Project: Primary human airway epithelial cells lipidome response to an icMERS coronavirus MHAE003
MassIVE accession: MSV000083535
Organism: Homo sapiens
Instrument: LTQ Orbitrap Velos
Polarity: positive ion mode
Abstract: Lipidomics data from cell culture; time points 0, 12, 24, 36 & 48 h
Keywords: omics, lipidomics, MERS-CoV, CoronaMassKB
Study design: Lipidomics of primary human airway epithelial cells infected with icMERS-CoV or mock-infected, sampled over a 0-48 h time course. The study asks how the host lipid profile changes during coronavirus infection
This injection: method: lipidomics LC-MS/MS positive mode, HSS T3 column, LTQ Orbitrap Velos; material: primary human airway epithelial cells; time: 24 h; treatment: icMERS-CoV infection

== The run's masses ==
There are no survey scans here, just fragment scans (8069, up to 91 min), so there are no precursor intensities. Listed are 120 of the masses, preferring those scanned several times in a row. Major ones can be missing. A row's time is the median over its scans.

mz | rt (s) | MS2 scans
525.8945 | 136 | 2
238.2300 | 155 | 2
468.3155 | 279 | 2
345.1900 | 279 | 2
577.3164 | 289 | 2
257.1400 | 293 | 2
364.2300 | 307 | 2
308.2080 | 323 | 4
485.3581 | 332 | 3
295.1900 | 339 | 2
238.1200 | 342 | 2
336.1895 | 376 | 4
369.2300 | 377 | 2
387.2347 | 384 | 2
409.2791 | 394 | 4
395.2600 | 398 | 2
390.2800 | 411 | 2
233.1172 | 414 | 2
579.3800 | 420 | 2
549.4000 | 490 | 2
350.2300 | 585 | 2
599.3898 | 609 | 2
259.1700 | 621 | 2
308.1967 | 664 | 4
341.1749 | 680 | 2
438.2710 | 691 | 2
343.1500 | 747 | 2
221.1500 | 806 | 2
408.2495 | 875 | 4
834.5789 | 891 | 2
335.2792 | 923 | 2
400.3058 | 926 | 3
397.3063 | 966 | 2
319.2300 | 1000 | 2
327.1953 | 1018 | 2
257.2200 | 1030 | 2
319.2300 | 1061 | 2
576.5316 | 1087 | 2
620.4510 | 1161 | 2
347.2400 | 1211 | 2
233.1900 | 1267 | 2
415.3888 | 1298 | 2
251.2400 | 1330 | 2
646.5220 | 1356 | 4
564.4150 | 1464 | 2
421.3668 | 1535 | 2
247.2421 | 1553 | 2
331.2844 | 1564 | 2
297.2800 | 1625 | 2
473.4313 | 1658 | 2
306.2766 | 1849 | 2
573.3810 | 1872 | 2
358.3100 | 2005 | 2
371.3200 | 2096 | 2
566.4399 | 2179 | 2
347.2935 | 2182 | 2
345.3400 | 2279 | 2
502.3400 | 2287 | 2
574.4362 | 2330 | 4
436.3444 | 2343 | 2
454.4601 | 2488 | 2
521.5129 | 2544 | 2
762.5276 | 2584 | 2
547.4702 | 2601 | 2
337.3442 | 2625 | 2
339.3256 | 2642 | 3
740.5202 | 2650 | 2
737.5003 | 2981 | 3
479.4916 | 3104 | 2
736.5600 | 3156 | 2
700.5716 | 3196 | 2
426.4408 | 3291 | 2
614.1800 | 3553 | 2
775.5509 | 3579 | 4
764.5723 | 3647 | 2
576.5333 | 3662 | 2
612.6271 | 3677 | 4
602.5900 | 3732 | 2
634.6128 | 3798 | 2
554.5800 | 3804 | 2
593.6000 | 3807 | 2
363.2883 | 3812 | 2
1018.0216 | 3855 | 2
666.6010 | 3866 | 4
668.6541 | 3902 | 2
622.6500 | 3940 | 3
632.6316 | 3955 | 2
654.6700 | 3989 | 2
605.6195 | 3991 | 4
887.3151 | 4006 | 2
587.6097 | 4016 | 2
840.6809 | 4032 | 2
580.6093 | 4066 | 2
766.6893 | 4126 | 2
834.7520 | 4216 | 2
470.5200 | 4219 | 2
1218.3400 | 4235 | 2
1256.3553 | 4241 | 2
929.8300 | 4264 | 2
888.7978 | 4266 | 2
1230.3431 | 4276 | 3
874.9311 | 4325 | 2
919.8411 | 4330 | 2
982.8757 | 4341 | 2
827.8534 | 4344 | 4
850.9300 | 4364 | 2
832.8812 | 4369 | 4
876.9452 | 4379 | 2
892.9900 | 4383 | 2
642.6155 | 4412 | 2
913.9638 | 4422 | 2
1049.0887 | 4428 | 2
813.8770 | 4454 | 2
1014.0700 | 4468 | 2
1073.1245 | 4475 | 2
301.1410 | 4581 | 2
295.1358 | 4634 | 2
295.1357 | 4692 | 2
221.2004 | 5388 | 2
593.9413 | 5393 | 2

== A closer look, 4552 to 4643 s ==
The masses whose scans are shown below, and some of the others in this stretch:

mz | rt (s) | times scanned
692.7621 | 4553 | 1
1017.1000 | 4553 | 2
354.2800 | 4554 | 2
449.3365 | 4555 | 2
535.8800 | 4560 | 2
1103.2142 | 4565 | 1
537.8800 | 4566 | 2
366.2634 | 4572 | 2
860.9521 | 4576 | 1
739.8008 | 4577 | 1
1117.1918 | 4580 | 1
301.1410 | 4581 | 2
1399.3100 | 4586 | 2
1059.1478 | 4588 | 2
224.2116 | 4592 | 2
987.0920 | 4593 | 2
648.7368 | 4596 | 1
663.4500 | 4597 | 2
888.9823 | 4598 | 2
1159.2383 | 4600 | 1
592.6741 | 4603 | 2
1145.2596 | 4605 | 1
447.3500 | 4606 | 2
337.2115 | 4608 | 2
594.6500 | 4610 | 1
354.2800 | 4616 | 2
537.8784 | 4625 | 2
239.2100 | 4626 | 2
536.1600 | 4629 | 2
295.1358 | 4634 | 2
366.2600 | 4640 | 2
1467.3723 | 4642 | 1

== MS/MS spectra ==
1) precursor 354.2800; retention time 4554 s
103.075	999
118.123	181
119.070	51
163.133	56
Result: Small ions: 163.133 C8H19O3+, 119.070 C5H11O3+, 118.123 C6H16NO+. No confident formula. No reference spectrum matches.

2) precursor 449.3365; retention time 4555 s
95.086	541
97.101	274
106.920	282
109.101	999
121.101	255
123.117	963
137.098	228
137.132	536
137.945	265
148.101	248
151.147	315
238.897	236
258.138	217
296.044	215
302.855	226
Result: Best ion formula, uncertain: C26H45N2O4+. This scan alone may not settle the call.
Peak assignments: 151.147: C11H19+; 137.132: C10H17+; 123.117: C9H15+; 121.101: C9H13+; 109.101: C8H13+; 97.101: C7H13+; 95.086: C7H11+

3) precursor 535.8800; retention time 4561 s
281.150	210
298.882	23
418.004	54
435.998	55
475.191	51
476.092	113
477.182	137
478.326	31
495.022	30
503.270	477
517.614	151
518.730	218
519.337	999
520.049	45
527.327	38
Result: Likely siloxane background ion. This scan alone may not settle the call.

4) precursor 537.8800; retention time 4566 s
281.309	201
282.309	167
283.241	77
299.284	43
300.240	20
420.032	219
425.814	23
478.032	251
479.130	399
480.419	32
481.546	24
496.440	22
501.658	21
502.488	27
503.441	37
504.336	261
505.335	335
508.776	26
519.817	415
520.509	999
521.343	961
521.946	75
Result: Likely inorganic or metal-containing ion. This scan alone may not settle the call.

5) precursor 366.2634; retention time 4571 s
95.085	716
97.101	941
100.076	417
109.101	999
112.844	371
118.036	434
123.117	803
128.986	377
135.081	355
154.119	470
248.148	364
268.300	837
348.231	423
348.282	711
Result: Best ion formula, uncertain: C21H36NO4+.
Peak assignments: 348.231: C21H32O4+•; 135.081: C9H11O+; 123.117: C9H15+; 109.101: C8H13+; 100.076: C5H10NO+; 97.101: C7H13+; 95.085: C7H11+

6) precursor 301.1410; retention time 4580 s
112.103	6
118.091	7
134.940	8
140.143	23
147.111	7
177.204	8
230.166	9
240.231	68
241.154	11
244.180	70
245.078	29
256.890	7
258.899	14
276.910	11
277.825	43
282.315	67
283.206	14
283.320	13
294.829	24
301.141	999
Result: Precursor loses C4H8 to 245.078. Small ions: 140.143 C9H18N+. No confident formula. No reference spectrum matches.

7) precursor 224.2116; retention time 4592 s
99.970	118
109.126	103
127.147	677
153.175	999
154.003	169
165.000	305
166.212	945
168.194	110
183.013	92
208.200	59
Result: Ion formula C13H26N3+; adduct and structure open. This scan alone may not settle the call. Much of the strong signal is not assigned to this ion.

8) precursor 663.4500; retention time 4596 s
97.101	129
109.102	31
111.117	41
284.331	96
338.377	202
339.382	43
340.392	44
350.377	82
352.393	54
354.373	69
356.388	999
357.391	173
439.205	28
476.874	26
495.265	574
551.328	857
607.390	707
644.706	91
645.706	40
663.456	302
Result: Ion formula C42H64O4P+; adduct and structure open. This scan alone may not settle the call.
Peak assignments: 663.456: C42H64O4P+ precursor; 607.390: C38H56O4P+ loss of C4H8; 551.328: C34H48O4P+; 495.265: C30H40O4P+; 111.117: C8H15+; 97.101: C7H13+

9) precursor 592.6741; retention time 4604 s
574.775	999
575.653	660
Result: Best ion formula, uncertain: C41H86N+. This scan alone may not settle the call.

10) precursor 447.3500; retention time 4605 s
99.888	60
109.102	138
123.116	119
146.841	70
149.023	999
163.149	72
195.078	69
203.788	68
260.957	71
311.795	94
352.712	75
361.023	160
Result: Small ions: 163.149 C12H19+, 109.102 C8H13+. Ranked ion formulas (unconfirmed): C25H51O4S+ 0.17. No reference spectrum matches.

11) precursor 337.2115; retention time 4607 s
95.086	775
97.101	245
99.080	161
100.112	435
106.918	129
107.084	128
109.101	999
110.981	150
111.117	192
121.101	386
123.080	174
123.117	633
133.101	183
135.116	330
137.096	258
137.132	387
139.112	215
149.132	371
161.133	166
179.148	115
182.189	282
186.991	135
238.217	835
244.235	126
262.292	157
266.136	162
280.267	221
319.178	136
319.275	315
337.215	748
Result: Best ion formula, uncertain: C18H29N2O4+.
Peak assignments: 337.215: C18H29N2O4+ precursor; 319.178: C18H25NO4+•; 238.217: C15H28NO+ loss of C3HNO3; 161.133: C12H17+; 149.132: C11H17+; 139.112: C9H15O+; 137.132: C10H17+; 137.096: C9H13O+; 135.116: C10H15+; 133.101: C10H13+; 123.117: C9H15+; 123.080: C8H11O+; 121.101: C9H13+; 111.117: C8H15+; 109.101: C8H13+; 100.112: C6H14N+; 99.080: C6H11O+; 97.101: C7H13+; 95.086: C7H11+

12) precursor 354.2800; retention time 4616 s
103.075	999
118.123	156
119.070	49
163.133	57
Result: Small ions: 163.133 C8H19O3+, 118.123 C6H16NO+. No confident formula. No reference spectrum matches.

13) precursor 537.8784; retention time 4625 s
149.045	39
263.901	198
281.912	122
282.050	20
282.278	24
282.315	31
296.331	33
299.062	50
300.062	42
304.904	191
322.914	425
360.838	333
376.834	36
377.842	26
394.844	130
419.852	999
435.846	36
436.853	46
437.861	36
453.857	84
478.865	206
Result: Likely inorganic or metal-containing ion.

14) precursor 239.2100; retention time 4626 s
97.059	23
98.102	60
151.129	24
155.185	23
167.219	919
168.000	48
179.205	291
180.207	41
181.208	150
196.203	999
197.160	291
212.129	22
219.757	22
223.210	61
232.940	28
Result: Ion formula C14H27N2O+; adduct and structure open. This scan alone may not settle the call. Much of the strong signal is not assigned to this ion.

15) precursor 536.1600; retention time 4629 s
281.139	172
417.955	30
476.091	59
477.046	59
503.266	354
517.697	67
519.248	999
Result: Likely siloxane background ion. This scan alone may not settle the call.

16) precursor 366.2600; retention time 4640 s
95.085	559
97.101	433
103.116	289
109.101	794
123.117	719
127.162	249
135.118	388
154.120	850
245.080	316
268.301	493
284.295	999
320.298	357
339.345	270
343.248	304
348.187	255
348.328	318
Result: Best ion formula, uncertain: C21H36NO4+. This scan alone may not settle the call.

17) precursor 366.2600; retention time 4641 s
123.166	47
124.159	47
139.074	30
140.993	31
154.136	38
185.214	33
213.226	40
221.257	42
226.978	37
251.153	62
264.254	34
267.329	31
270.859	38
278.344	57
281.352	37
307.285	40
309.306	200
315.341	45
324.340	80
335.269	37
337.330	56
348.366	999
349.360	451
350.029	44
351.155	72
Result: Best ion formula, uncertain: C21H36NO4+. This scan alone may not settle the call. Much of the strong signal is not assigned to this ion.

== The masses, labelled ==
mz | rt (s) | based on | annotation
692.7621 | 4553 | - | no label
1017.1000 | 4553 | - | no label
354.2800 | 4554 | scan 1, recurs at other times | no label (perhaps background, or a peak's tail)
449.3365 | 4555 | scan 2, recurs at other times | tentatively C26H45N2O4+ (perhaps background, or a peak's tail)
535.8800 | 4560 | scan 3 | probably a siloxane background ion
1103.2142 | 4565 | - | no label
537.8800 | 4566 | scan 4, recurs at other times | probably an inorganic or metal-containing ion (perhaps background, or a peak's tail)
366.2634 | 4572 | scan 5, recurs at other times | tentatively C21H36NO4+ (perhaps background, or a peak's tail)
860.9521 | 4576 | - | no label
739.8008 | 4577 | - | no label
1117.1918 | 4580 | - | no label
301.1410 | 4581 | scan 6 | no label
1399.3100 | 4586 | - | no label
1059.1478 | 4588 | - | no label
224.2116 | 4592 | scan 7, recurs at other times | probably C13H26N3+ (the spectrum may be mixed) (perhaps background, or a peak's tail)
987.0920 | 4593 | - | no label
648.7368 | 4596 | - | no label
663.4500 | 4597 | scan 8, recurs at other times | probably C42H64O4P+ (perhaps background, or a peak's tail)
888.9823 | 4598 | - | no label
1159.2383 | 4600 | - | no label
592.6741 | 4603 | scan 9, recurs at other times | tentatively C41H86N+ (perhaps background, or a peak's tail)
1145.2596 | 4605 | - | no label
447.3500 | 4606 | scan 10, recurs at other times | no label (perhaps background, or a peak's tail)
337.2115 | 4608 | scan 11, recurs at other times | tentatively C18H29N2O4+ (perhaps background, or a peak's tail)
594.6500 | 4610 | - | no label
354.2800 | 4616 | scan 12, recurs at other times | no label (perhaps background, or a peak's tail)
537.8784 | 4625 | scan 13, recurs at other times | probably an inorganic or metal-containing ion (perhaps background, or a peak's tail)
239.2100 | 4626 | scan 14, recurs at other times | probably C14H27N2O+ (the spectrum may be mixed) (perhaps background, or a peak's tail)
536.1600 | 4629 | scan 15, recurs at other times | probably a siloxane background ion (perhaps background, or a peak's tail)
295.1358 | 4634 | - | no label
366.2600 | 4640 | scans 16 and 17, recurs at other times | tentatively C21H36NO4+ (perhaps background, or a peak's tail)
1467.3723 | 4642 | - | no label